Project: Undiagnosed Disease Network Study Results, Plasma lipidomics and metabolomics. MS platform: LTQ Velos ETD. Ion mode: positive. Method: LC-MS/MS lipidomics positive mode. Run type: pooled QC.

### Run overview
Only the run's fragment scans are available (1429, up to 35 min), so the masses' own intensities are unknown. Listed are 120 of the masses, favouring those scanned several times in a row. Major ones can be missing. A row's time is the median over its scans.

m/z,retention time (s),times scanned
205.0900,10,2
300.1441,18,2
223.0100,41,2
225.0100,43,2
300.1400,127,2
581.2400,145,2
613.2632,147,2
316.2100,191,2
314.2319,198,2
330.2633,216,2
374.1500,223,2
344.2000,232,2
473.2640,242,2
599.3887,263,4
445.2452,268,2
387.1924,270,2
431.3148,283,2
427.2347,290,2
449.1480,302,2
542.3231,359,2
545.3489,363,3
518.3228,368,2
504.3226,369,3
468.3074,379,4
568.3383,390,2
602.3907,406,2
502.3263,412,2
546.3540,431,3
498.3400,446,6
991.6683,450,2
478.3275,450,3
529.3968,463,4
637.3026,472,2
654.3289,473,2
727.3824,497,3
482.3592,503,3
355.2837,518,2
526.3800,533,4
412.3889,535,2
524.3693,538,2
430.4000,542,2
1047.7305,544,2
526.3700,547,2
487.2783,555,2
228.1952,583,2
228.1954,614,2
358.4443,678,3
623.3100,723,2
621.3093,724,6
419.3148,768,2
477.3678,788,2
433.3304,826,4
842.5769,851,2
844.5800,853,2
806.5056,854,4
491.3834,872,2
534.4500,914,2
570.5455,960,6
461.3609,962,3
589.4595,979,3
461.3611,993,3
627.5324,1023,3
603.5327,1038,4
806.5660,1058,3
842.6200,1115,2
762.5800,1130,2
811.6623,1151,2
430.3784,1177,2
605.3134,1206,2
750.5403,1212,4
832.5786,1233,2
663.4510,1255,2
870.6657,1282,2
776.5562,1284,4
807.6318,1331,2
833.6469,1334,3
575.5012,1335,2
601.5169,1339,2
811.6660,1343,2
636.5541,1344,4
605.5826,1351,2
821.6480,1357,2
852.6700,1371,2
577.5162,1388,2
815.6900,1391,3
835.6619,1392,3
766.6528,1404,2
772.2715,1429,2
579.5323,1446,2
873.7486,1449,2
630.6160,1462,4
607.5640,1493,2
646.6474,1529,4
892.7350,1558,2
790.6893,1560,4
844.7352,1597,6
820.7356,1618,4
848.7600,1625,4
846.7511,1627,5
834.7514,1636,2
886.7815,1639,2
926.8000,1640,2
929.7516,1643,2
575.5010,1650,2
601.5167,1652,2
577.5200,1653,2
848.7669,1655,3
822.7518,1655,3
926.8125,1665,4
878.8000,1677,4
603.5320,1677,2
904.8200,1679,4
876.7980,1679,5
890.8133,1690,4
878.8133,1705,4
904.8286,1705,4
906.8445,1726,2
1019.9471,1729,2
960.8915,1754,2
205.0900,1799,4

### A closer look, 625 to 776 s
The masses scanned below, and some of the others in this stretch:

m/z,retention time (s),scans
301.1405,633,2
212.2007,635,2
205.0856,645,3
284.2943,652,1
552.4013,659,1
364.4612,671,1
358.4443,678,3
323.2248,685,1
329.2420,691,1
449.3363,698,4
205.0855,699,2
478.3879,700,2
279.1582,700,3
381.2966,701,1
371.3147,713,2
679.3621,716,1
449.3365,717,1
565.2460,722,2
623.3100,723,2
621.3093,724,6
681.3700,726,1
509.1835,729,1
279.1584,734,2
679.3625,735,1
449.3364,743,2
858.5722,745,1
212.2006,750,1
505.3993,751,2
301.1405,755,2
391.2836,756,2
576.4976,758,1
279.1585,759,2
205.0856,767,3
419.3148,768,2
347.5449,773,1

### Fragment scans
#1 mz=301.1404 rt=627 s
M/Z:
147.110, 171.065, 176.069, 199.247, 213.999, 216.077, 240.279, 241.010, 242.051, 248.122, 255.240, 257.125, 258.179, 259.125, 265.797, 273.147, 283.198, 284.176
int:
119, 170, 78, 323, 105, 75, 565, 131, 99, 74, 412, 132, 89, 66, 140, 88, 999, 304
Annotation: The ion is C16H22NaO4+. Another ion of the same compound would help confirm this. Some main peaks are unassigned, so the spectrum may be mixed.

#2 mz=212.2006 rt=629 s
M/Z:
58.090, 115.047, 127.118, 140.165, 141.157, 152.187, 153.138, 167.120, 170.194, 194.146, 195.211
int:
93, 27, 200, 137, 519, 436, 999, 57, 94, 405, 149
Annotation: Best ion formula, uncertain: C13H26NO+. Some main peaks are unassigned, so the spectrum may be mixed.

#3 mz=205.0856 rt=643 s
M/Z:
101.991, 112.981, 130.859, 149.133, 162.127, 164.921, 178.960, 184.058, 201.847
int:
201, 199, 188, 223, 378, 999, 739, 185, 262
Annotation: Reads as inorganic or metal-containing ion. A better scan would help confirm this.

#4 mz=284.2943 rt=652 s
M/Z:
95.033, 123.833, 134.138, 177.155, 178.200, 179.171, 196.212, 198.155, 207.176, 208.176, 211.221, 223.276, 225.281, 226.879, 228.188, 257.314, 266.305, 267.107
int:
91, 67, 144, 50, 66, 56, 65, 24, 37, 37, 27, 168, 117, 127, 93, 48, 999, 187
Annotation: Best ion formula, uncertain: C18H38NO+. Some main peaks are unassigned, so the spectrum may be mixed.

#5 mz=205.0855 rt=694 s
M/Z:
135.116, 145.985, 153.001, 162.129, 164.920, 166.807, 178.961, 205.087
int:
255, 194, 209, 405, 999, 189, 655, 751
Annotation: Reads as inorganic or metal-containing ion. A better scan would help confirm this.

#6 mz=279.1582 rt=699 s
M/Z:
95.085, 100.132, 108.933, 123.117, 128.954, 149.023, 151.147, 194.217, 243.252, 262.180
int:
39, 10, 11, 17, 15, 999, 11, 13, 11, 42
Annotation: Ion C16H23O4+, likely [M+H]+ of C16H22O4; structure open. Class: Benzene and substituted derivatives.
Fragment ions:
149.023 C8H5O3+

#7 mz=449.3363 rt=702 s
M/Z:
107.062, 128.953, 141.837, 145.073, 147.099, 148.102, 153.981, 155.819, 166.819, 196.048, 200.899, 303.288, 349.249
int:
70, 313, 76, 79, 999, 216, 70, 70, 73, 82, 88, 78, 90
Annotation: Best ion formula, uncertain: C26H45N2O4+. A better scan would help confirm this. Some main peaks are unassigned, so the spectrum may be mixed.

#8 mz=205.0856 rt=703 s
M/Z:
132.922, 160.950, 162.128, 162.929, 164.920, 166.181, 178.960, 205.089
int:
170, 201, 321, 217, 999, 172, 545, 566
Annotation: Reads as inorganic or metal-containing ion.

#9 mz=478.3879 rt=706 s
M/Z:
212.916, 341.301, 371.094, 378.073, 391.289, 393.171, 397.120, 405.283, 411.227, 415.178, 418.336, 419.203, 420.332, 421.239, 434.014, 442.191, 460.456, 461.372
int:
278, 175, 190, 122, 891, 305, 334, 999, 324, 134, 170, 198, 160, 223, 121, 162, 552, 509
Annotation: Best ion formula, uncertain: C29H52NO4+. A better scan would help confirm this. Some main peaks are unassigned, so the spectrum may be mixed.

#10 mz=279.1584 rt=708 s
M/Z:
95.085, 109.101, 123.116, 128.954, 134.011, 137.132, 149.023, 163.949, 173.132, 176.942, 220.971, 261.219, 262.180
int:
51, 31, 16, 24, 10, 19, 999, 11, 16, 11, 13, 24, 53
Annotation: Ion C16H23O4+, likely [M+H]+ of C16H22O4; structure open. Class: Benzene and substituted derivatives.
Fragment ions:
95.085 C7H11+
149.023 C8H5O3+

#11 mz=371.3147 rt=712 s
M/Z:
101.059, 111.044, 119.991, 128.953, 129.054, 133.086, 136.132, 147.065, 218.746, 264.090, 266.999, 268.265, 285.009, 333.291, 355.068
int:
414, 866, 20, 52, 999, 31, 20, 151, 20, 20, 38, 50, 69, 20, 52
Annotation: Likely Di(2-ethylhexyl) adipate, CCCCC(CC)COC(=O)CCCCC(=O)OCC(CC)CCCC (C22H42O4, [M+H]+). Class: Fatty Acyls.
Ranked candidates for C22H42O4 [M+H]+:
Di(2-ethylhexyl) adipate, CCCCC(CC)COC(=O)CCCCC(=O)OCC(CC)CCCC (0.75)
Dioctyl adipate, CCCCCCCCOC(=O)CCCCC(=O)OCCCCCCCC (0.07)
other (0.18)
Fragment ions:
101.059 C5H9O2+
111.044 C6H7O2+
129.054 C6H9O3+
147.065 C6H11O4+

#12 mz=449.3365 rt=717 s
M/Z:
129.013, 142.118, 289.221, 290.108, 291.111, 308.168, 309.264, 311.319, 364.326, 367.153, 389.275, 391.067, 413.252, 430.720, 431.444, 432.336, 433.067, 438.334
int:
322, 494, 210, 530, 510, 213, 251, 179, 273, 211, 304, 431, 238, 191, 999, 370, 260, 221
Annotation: Best ion formula, uncertain: C26H45N2O4+. A better scan would help confirm this. Some main peaks are unassigned, so the spectrum may be mixed.

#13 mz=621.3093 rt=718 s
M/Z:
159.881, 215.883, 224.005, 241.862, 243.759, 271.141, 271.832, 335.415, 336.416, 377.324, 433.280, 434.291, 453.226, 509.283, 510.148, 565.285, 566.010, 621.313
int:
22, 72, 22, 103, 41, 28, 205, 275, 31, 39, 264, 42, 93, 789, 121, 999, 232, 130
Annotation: Ion C33H51O7P2+, likely [M+H]+ of C33H50O7P2; structure open. Class: Benzene and substituted derivatives. A better scan would help confirm this.
Ranked candidates for C33H50O7P2 [M+H]+:
CC(C)(C)c1ccc(OP2OCC3(CO2)COP(=O)(Oc2ccc(C(C)(C)C)cc2C(C)(C)C)OC3)c(C(C)(C)C)c1 (0.29)
CC(C)(C)c1ccc(OP2(=O)OCC3(CO2)COP(=O)(c2ccc(C(C)(C)C)cc2C(C)(C)C)OC3)c(C(C)(C)C)c1 (in silico) (0.03)
other (0.68)
Fragment ions:
509.283 C31H42O4P+
565.285 C30H47O6P2+ loss of C3H4O
621.313 C33H51O7P2+ (precursor)

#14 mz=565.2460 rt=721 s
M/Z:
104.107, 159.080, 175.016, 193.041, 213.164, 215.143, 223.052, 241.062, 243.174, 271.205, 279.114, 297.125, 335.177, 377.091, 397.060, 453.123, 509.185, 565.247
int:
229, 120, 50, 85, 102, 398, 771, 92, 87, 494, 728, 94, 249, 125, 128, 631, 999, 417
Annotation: Best ion formula, uncertain: C29H43O7P2+.
Fragment ions:
159.080 C11H11O+
175.016 C6H8O4P+
213.164 C16H21+
215.143 C15H19O+
223.052 C11H12O3P+
241.062 C11H14O4P+
243.174 C17H23O+
271.205 C19H27O+
279.114 C15H20O3P+
297.125 C15H22O4P+
335.177 C19H28O3P+
377.091 C15H23O7P2+
397.060 C17H19O7P2+
453.123 C21H27O7P2+
509.185 C25H35O7P2+ loss of C4H8
565.247 C29H43O7P2+ (precursor)

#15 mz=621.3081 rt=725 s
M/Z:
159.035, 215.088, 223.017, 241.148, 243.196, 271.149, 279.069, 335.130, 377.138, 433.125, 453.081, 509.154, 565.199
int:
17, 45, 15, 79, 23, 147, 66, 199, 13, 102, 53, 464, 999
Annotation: The ion is C33H51O7P2+. A better scan would help confirm this. Some main peaks are unassigned, so the spectrum may be mixed.

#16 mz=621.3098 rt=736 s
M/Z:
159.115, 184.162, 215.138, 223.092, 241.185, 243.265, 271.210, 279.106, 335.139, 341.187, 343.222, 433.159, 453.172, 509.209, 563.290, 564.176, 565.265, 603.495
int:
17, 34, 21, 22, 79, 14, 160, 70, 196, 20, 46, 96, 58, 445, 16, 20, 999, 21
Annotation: The ion is C33H51O7P2+. A better scan would help confirm this.

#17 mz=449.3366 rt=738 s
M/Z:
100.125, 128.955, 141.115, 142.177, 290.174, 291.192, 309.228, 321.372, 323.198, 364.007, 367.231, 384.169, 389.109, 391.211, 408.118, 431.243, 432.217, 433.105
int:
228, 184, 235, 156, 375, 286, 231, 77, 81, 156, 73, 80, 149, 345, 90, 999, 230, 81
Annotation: Best ion formula, uncertain: C26H45N2O4+. A better scan would help confirm this. Some main peaks are unassigned, so the spectrum may be mixed.

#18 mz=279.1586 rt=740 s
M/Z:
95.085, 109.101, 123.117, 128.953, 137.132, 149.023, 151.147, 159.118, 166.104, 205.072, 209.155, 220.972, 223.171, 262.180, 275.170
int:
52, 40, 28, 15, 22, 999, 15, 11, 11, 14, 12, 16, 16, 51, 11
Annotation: [M+H]+ of C16H22O4; a weak lead is Dibutyl phthalate, CCCCOC(=O)c1ccccc1C(=O)OCCCC or something close to it. Class: Benzene and substituted derivatives.
Fragment ions:
95.085 C7H11+
149.023 C8H5O3+

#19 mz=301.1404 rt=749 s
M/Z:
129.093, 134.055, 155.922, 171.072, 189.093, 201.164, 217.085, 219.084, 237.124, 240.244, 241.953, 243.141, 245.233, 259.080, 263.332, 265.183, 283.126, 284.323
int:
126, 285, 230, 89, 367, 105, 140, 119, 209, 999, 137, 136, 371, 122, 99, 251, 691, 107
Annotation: Best ion formula, uncertain: C16H22NaO4+. A better scan would help confirm this. Some main peaks are unassigned, so the spectrum may be mixed.

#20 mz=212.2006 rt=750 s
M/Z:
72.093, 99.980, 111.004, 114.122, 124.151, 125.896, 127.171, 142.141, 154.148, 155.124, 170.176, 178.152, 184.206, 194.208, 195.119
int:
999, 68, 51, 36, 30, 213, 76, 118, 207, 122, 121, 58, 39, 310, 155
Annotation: Best ion formula, uncertain: C13H26NO+. Some main peaks are unassigned, so the spectrum may be mixed.

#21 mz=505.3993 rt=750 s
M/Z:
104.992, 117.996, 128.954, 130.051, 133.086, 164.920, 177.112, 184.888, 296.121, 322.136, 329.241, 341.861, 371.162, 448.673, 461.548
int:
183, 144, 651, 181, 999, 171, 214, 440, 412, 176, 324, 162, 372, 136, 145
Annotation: Low-mass fragments fit 133.086 C6H13O3+, 130.051 C5H8NO3+. No formula scored well. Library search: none.

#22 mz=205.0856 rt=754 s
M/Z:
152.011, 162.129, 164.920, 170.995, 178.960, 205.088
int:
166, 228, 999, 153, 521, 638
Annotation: Reads as inorganic or metal-containing ion. A better scan would help confirm this.

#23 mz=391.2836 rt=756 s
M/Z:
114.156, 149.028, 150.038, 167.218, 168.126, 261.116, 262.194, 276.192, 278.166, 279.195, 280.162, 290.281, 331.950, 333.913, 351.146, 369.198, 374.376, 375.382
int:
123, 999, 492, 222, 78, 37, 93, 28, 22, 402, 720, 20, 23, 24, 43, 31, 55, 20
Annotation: Best ion formula, uncertain: C24H39O4+. Some main peaks are unassigned, so the spectrum may be mixed.

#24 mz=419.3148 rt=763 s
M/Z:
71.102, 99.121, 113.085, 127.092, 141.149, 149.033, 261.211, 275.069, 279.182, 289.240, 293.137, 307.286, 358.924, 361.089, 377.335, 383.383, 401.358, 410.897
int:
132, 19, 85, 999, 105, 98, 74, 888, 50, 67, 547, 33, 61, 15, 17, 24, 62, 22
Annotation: Best ion formula, uncertain: C26H43O4+. A better scan would help confirm this. Some main peaks are unassigned, so the spectrum may be mixed.

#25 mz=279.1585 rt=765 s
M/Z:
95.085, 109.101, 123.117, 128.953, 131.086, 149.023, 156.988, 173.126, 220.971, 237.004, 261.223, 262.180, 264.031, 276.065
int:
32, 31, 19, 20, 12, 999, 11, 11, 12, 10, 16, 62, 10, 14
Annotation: Ion C16H23O4+, likely [M+H]+ of C16H22O4; structure open. Class: Benzene and substituted derivatives.
Fragment ions:
149.023 C8H5O3+

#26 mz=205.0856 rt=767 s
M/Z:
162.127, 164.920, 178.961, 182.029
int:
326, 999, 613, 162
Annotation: Reads as inorganic or metal-containing ion. A better scan would help confirm this.

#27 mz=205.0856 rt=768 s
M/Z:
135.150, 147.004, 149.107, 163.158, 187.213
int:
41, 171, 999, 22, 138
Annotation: Best ion formula, uncertain: C12H13O3+. A better scan would help confirm this. Some main peaks are unassigned, so the spectrum may be mixed.

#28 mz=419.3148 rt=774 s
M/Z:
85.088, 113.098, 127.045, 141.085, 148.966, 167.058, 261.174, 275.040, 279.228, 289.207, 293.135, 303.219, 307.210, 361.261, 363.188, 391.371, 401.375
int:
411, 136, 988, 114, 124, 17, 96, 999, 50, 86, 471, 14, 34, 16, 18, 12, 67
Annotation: The ion is C26H43O4+. A better scan would help confirm this. Some main peaks are unassigned, so the spectrum may be mixed.

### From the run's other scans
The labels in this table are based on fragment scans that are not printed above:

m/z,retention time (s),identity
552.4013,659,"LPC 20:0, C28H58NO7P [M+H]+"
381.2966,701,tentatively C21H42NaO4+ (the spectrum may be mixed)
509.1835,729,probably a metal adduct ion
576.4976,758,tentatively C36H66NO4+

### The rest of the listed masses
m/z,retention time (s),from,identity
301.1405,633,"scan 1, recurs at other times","probably C16H22NaO4+ (the spectrum may be mixed) (perhaps background, or a peak's tail)"
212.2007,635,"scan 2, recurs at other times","tentatively C13H26NO+ (the spectrum may be mixed) (perhaps background, or a peak's tail)"
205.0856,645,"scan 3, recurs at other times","probably an inorganic or metal-containing ion (perhaps background, or a peak's tail)"
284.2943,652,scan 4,tentatively C18H38NO+ (the spectrum may be mixed)
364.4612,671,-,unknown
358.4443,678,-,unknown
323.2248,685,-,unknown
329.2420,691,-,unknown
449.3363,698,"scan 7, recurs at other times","tentatively C26H45N2O4+ (the spectrum may be mixed) (perhaps background, or a peak's tail)"
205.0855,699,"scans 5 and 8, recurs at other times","probably an inorganic or metal-containing ion (perhaps background, or a peak's tail)"
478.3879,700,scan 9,tentatively C29H52NO4+ (the spectrum may be mixed)
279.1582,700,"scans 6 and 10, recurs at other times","probably C16H22O4 [M+H]+ (perhaps background, or a peak's tail)"
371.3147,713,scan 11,"likely Di(2-ethylhexyl) adipate, C22H42O4 [M+H]+, usually a lab contaminant"
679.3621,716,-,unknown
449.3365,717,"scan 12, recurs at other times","tentatively C26H45N2O4+ (the spectrum may be mixed) (perhaps background, or a peak's tail)"
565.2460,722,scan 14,tentatively C29H43O7P2+
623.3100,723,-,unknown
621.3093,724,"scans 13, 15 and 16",probably C33H50O7P2 [M+H]+
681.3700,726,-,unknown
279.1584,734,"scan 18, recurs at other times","tentatively Dibutyl phthalate or an isomer, C16H22O4 [M+H]+, usually a lab contaminant (perhaps background, or a peak's tail)"
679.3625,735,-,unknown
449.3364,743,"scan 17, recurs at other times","tentatively C26H45N2O4+ (the spectrum may be mixed) (perhaps background, or a peak's tail)"
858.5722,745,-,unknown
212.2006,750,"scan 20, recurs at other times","tentatively C13H26NO+ (the spectrum may be mixed) (perhaps background, or a peak's tail)"
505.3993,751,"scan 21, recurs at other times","unknown (perhaps background, or a peak's tail)"
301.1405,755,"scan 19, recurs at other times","tentatively C16H22NaO4+ (the spectrum may be mixed) (perhaps background, or a peak's tail)"
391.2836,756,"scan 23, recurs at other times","tentatively C24H39O4+ (the spectrum may be mixed) (perhaps background, or a peak's tail)"
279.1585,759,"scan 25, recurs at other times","probably C16H22O4 [M+H]+ (perhaps background, or a peak's tail)"
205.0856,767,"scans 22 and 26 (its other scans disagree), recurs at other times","probably an inorganic or metal-containing ion (perhaps background, or a peak's tail)"
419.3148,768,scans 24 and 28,tentatively C26H43O4+ (the spectrum may be mixed)
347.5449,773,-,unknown